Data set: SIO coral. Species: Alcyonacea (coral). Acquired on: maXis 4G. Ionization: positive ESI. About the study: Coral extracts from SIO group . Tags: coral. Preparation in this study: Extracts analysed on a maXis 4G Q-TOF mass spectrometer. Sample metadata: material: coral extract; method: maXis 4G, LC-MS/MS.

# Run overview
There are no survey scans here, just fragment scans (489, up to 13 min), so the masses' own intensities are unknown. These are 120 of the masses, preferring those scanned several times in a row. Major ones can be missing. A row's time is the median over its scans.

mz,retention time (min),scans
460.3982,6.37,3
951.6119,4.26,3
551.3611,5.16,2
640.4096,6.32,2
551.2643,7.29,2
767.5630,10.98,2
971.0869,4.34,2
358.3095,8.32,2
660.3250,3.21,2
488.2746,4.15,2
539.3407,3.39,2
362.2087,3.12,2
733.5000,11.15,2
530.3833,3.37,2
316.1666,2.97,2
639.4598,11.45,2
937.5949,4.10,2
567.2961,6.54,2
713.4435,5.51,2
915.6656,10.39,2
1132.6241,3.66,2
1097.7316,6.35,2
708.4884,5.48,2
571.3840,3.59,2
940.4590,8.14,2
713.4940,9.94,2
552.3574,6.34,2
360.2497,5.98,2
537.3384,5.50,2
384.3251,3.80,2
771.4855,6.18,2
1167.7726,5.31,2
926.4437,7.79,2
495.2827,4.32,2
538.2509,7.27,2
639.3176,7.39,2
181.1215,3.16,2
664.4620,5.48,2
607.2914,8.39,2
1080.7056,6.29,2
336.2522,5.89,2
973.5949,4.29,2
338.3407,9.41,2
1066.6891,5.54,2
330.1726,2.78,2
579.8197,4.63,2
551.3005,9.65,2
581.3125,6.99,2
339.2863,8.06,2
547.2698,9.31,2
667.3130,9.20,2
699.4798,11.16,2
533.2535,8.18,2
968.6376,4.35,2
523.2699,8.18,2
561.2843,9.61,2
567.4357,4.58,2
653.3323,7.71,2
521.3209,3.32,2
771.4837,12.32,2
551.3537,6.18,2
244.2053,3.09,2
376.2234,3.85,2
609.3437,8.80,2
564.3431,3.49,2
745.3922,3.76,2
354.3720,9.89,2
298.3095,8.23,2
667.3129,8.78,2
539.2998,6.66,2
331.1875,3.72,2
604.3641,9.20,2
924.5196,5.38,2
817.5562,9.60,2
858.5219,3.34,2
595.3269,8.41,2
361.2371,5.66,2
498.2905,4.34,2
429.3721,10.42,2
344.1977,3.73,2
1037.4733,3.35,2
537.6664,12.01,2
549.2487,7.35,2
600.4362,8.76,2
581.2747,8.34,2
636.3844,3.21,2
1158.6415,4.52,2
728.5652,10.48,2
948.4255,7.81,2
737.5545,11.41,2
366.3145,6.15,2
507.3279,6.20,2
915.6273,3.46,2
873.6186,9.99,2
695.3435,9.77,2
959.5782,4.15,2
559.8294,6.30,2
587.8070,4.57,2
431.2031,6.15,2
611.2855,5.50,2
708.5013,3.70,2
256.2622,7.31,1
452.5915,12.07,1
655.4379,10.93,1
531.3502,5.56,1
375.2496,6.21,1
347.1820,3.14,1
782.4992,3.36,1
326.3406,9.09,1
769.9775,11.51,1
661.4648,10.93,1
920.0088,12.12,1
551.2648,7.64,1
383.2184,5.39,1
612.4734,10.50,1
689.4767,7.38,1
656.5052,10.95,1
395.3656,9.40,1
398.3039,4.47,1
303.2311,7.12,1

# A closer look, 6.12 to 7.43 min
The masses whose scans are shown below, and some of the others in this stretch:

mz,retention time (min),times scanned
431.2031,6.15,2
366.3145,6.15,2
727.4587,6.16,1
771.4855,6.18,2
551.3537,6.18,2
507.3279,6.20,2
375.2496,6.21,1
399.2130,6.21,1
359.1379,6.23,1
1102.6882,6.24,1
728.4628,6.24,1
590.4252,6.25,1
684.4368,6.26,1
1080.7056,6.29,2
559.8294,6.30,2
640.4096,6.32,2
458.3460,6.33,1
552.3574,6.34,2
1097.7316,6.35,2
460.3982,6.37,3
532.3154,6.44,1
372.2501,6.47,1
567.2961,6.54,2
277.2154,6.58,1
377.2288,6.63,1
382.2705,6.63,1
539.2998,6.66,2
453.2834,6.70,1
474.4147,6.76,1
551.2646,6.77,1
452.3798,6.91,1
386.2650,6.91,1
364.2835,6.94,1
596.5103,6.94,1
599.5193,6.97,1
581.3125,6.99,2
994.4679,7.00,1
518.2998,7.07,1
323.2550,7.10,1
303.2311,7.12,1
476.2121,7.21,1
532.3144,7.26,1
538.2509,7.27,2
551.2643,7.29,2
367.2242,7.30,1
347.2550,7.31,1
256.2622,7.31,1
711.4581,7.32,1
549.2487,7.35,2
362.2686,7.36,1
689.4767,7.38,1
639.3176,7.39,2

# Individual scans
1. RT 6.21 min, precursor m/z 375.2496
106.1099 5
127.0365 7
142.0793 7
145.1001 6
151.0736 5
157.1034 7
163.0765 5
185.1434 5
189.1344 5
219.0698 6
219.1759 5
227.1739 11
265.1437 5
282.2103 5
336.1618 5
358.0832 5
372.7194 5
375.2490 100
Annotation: Ion formula probably C21H36NaO4+. This scan alone may not settle the call.

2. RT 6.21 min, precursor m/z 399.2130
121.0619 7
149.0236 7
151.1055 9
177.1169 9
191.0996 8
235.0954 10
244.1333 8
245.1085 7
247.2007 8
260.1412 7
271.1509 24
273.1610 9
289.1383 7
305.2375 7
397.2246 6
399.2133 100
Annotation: Ion formula probably C22H32NaO5+.

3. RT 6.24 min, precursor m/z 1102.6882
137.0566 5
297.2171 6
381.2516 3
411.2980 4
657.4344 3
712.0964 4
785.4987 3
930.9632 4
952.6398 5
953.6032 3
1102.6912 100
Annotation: Ion formula probably C57H93N9NaO11+. Another ion of the same compound would help confirm this.

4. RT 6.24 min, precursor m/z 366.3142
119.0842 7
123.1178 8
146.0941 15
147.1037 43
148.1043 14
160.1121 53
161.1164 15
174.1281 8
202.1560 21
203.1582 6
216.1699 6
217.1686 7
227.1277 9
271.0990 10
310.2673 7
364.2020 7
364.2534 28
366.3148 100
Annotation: Low-mass fragments fit 174.1281 C12H16N+, 160.1121 C11H14N+.

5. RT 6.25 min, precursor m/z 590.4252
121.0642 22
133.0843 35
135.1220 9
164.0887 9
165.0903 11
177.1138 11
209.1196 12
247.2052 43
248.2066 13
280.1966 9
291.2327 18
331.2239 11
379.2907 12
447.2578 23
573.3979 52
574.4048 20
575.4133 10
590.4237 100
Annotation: Ion formula probably C31H60NO9+.
Peak assignments:
m/z 573.3979 C31H57O9+ (loss of NH3)
m/z 447.2578 C22H39O9+
m/z 247.2052 C17H27O+
m/z 209.1196 C15H15N+•
m/z 165.0903 C10H13O2+
m/z 121.0642 C8H9O+

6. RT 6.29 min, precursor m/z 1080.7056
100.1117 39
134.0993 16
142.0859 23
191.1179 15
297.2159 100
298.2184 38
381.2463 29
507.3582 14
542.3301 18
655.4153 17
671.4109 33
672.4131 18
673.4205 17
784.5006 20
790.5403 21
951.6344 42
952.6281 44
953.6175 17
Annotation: Ion formula probably C57H94N9O11+. Likely class: Carboxylic acids and derivatives.
Possible structures for C57H93N9O11 [M+H]+ (probability):
Amantamide, CCCC(=O)NC(C(=O)N(C)C(CC(C)C)C(=O)NC(CC(C)C)C(=O)N1CCCC1C(=O)N(C)C(C(=O)NC(C(=O)NCC(=O)N(C)C(Cc1ccccc1)C(=O)N1CCCC1C(=O)OC)C(C)CC)C(C)C)C(C)C: 0.20
other: 0.80
Peak assignments:
m/z 952.6281 C55H82N7O7+
m/z 297.2159 C16H29N2O3+
m/z 191.1179 C11H15N2O+
m/z 142.0859 C7H12NO2+
m/z 100.1117 C6H14N+

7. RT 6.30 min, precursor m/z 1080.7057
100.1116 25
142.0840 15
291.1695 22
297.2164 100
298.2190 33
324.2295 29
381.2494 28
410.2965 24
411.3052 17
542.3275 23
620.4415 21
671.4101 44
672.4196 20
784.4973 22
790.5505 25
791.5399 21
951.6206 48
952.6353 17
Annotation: Ion formula probably C57H94N9O11+. Likely class: Carboxylic acids and derivatives.
Possible structures for C57H93N9O11 [M+H]+ (probability):
Amantamide, CCCC(=O)NC(C(=O)N(C)C(CC(C)C)C(=O)NC(CC(C)C)C(=O)N1CCCC1C(=O)N(C)C(C(=O)NC(C(=O)NCC(=O)N(C)C(Cc1ccccc1)C(=O)N1CCCC1C(=O)OC)C(C)CC)C(C)C)C(C)C: 0.20
other: 0.80
Peak assignments:
m/z 951.6206 C51H83N8O9+
m/z 297.2164 C16H29N2O3+
m/z 291.1695 C16H23N2O3+
m/z 100.1116 C6H14N+

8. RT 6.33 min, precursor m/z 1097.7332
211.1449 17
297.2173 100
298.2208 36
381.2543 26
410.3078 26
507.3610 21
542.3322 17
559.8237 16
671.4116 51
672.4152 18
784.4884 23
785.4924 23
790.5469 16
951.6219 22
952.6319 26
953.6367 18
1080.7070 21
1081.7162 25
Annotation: Ion formula probably C57H97N10O11+. Another ion of the same compound would help confirm this.
Peak assignments:
m/z 1081.7162 C57H95N9O11+•
m/z 1080.7070 C57H94N9O11+ (loss of NH3)
m/z 784.4884 C36H66N9O10+
m/z 297.2173 C16H29N2O3+

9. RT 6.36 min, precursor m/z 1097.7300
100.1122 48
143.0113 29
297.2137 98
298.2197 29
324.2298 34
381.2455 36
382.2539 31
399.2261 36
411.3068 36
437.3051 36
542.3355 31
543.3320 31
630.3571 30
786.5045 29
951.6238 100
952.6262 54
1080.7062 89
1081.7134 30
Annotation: Ion formula probably C57H97N10O11+. Another ion of the same compound would help confirm this.
Peak assignments:
m/z 1081.7134 C57H95N9O11+•
m/z 1080.7062 C57H94N9O11+ (loss of NH3)
m/z 100.1122 C6H14N+

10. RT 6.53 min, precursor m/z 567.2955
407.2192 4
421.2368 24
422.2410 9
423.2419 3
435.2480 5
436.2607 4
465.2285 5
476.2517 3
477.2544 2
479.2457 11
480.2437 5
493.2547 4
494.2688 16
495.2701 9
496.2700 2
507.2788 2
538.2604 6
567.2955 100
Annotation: C34H39N4O4+; most likely C34H38N4O4 as [M+H]+. No structure assigned.
Peak assignments:
m/z 567.2955 C34H39N4O4+ precursor
m/z 494.2688 C33H36NO3+ (loss of CH3N3O)
m/z 479.2457 C32H33NO3+•
m/z 477.2544 C32H33N2O2+ (loss of C2H6N2O2)
m/z 476.2517 C28H34N3O4+ (loss of C6H5N)
m/z 435.2480 C26H33N3O3+•
m/z 421.2368 C28H29N4+
m/z 407.2192 C26H31O4+

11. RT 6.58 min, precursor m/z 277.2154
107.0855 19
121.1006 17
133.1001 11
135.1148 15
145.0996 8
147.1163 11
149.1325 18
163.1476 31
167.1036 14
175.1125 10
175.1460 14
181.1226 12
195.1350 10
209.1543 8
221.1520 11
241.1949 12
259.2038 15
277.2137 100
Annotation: The ion is C18H29O2+.
Peak assignments:
m/z 277.2137 C18H29O2+ precursor
m/z 259.2038 C18H27O+ (loss of H2O)
m/z 241.1949 C18H25+ (loss of 2 H2O)
m/z 221.1520 C14H21O2+ (loss of C4H8)
m/z 181.1226 C11H17O2+ (loss of C7H12)
m/z 163.1476 C12H19+
m/z 149.1325 C11H17+
m/z 147.1163 C11H15+
m/z 133.1001 C10H13+
m/z 121.1006 C9H13+
m/z 107.0855 C8H11+

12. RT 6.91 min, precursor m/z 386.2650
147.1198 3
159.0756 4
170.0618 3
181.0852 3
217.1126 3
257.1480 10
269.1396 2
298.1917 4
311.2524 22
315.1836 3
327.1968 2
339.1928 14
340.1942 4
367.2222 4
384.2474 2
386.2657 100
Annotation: The ion is C22H37NNaO3+. Another ion of the same compound would help confirm this.

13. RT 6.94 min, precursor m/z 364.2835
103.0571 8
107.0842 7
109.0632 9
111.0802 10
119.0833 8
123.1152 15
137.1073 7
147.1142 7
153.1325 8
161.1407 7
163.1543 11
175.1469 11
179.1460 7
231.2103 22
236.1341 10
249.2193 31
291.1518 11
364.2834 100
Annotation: The ion is C22H38NO3+.

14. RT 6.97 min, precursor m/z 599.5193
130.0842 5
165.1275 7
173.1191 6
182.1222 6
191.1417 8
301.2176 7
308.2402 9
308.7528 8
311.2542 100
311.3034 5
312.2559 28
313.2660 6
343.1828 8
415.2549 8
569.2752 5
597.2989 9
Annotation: Ion formula probably C34H72NaO6+.
Peak assignments:
m/z 311.2542 C17H36NaO3+
m/z 191.1417 C13H19O+
m/z 165.1275 C11H17O+

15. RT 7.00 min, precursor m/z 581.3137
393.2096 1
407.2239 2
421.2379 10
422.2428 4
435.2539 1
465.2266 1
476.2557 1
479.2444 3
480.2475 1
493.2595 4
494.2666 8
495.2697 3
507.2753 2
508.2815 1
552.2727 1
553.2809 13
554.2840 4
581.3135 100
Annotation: C35H41N4O4+; most likely C35H40N4O4 as [M+H]+. No structure assigned.
Peak assignments:
m/z 581.3135 C35H41N4O4+ precursor
m/z 553.2809 C33H37N4O4+ (loss of C2H4)
m/z 552.2727 C33H36N4O4+•
m/z 508.2815 C34H38NO3+ (loss of CH3N3O)
m/z 507.2753 C32H35N4O2+ (loss of C3H6O2)
m/z 494.2666 C33H36NO3+ (loss of C2H5N3O)
m/z 493.2595 C31H33N4O2+ (loss of C4H8O2)
m/z 476.2557 C33H34NO2+
m/z 465.2266 C29H29N4O2+
m/z 435.2539 C29H31N4+

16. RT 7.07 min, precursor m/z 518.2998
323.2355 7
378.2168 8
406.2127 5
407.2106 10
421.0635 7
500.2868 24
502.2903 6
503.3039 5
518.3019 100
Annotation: Tentative formulas, best first: C31H40N3O4+ 0.41. Precursor loses H2O to 500.2868.

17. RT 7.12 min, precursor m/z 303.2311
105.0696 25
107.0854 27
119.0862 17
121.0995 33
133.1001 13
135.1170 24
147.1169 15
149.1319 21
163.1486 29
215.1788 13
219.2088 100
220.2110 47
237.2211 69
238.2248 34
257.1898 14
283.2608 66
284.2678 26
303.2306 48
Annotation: The ion is C20H31O2+.
Peak assignments:
m/z 303.2306 C20H31O2+ precursor
m/z 257.1898 C18H25O+ (loss of C2H6O)
m/z 237.2211 C16H29O+ (loss of C4H2O)
m/z 219.2088 C16H27+ (loss of C4H4O2)
m/z 215.1788 C16H23+ (loss of C4H8O2)
m/z 163.1486 C12H19+
m/z 149.1319 C11H17+
m/z 147.1169 C11H15+
m/z 135.1170 C10H15+
m/z 133.1001 C10H13+
m/z 107.0854 C8H11+
m/z 105.0696 C8H9+

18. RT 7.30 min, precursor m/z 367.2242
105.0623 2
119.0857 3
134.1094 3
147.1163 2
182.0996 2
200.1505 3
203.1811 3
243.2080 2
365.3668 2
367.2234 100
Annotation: The ion is C22H32NaO3+. Another ion of the same compound would help confirm this.

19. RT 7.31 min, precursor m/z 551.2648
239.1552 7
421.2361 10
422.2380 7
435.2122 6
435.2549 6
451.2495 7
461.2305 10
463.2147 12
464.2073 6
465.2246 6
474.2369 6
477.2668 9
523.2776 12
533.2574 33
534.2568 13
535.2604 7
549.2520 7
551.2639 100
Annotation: Unassigned.

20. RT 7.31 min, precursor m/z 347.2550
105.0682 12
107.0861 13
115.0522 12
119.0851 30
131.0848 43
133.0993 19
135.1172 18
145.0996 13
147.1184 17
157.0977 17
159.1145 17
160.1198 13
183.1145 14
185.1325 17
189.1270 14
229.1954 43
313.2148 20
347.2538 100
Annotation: Ion formula probably C20H36NaO3+. Another ion of the same compound would help confirm this.
Peak assignments:
m/z 347.2538 C20H36NaO3+ precursor
m/z 229.1954 C17H25+
m/z 189.1270 C13H17O+
m/z 185.1325 C14H17+
m/z 135.1172 C10H15+
m/z 131.0848 C10H11+
m/z 119.0851 C9H11+
m/z 107.0861 C8H11+

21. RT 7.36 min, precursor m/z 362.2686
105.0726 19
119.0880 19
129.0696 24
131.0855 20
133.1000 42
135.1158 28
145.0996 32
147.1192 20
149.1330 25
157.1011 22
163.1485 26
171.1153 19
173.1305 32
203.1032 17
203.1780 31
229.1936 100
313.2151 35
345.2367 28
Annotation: The ion is C22H36NO3+.
Peak assignments:
m/z 313.2151 C21H29O2+
m/z 229.1936 C17H25+
m/z 203.1780 C15H23+
m/z 171.1153 C13H15+
m/z 163.1485 C12H19+
m/z 157.1011 C12H13+
m/z 135.1158 C10H15+
m/z 133.1000 C10H13+
m/z 131.0855 C10H11+
m/z 129.0696 C10H9+

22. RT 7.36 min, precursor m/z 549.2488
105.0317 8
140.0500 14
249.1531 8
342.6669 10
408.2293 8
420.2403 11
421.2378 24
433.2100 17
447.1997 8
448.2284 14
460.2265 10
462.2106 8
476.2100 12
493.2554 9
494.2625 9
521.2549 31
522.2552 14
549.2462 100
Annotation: Ion formula probably C33H33N4O4+.
Peak assignments:
m/z 549.2462 C33H33N4O4+ precursor
m/z 521.2549 C32H33N4O3+ (loss of CO)
m/z 476.2100 C31H28N2O3+•
m/z 460.2265 C32H30NO2+ (loss of CH3N3O2)
m/z 447.1997 C25H27N4O4+
m/z 433.2100 C26H29N2O4+
m/z 420.2403 C29H30N3+
m/z 140.0500 C10H6N+
m/z 105.0317 C5H3N3+•

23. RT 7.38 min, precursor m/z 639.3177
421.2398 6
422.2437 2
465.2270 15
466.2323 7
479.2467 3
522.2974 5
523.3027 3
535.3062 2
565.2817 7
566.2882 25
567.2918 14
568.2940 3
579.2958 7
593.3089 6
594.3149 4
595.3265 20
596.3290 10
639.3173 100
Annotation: Ion formula probably C37H43N4O6+.
Peak assignments:
m/z 639.3173 C37H43N4O6+ precursor
m/z 595.3265 C36H43N4O4+ (loss of CO2)
m/z 594.3149 C36H42N4O4+•
m/z 593.3089 C36H41N4O4+ (loss of CH2O2)
m/z 579.2958 C35H39N4O4+ (loss of C2H4O2)
m/z 567.2918 C34H39N4O4+ (loss of C3H4O2)
m/z 566.2882 C36H40NO5+ (loss of CH3N3O)
m/z 565.2817 C34H37N4O4+ (loss of C3H6O2)
m/z 479.2467 C35H31N2+
m/z 421.2398 C30H31NO+•

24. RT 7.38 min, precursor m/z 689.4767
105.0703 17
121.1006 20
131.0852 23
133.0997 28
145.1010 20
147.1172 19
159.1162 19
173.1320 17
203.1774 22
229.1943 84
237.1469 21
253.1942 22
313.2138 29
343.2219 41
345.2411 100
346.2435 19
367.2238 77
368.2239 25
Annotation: Ion formula probably C44H65O6+.
Peak assignments:
m/z 367.2238 C24H31O3+
m/z 345.2411 C22H33O3+
m/z 313.2138 C21H29O2+
m/z 253.1942 C19H25+
m/z 237.1469 C14H21O3+
m/z 229.1943 C17H25+
m/z 173.1320 C13H17+
m/z 159.1162 C12H15+
m/z 147.1172 C11H15+
m/z 145.1010 C11H13+
m/z 131.0852 C10H11+
m/z 121.1006 C9H13+
m/z 105.0703 C8H9+

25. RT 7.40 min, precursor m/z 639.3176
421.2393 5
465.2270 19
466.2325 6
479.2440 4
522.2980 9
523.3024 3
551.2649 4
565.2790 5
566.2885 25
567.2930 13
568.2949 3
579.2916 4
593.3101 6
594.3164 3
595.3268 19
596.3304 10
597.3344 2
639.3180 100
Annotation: Ion formula probably C37H43N4O6+.
Peak assignments:
m/z 639.3180 C37H43N4O6+ precursor
m/z 595.3268 C36H43N4O4+ (loss of CO2)
m/z 594.3164 C36H42N4O4+•
m/z 593.3101 C36H41N4O4+ (loss of CH2O2)
m/z 579.2916 C35H39N4O4+ (loss of C2H4O2)
m/z 567.2930 C34H39N4O4+ (loss of C3H4O2)
m/z 566.2885 C36H40NO5+ (loss of CH3N3O)
m/z 565.2790 C34H37N4O4+ (loss of C3H6O2)
m/z 551.2649 C33H35N4O4+ (loss of C4H8O2)
m/z 522.2980 C35H40NO3+

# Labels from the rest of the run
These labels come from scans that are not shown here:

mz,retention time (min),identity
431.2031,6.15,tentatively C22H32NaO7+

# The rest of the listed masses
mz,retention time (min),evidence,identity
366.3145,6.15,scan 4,not assigned
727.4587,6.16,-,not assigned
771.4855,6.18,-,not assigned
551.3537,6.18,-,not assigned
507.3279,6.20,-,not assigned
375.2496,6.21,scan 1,tentatively C21H36NaO4+
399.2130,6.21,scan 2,tentatively C22H32NaO5+
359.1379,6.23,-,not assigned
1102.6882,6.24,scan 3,tentatively C57H93N9NaO11+
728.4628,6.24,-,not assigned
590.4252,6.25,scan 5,tentatively C31H60NO9+
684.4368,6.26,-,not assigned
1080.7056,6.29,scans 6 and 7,tentatively C57H94N9O11+
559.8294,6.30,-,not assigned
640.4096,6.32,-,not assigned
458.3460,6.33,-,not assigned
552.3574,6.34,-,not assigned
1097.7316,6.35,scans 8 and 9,tentatively C57H97N10O11+
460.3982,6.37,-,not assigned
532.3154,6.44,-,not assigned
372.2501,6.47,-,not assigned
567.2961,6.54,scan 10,probably C34H38N4O4 [M+H]+
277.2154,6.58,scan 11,C18H29O2+
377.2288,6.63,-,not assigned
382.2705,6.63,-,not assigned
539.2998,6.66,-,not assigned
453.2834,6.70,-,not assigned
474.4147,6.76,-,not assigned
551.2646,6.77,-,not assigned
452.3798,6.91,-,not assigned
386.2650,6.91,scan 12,probably C22H37NNaO3+
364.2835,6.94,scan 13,probably C22H38NO3+
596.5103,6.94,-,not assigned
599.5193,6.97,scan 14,tentatively C34H72NaO6+
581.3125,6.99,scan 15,probably C35H40N4O4 [M+H]+
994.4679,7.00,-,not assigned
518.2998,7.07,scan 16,not assigned
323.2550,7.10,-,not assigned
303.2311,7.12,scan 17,C20H31O2+
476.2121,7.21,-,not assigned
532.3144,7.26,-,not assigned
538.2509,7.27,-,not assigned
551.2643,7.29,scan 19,not assigned
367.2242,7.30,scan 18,probably C22H32NaO3+
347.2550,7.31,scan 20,tentatively C20H36NaO3+
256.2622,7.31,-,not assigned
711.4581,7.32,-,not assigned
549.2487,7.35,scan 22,tentatively C33H33N4O4+
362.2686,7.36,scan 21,C22H36NO3+
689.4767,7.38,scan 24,tentatively C44H65O6+
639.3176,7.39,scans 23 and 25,tentatively C37H43N4O6+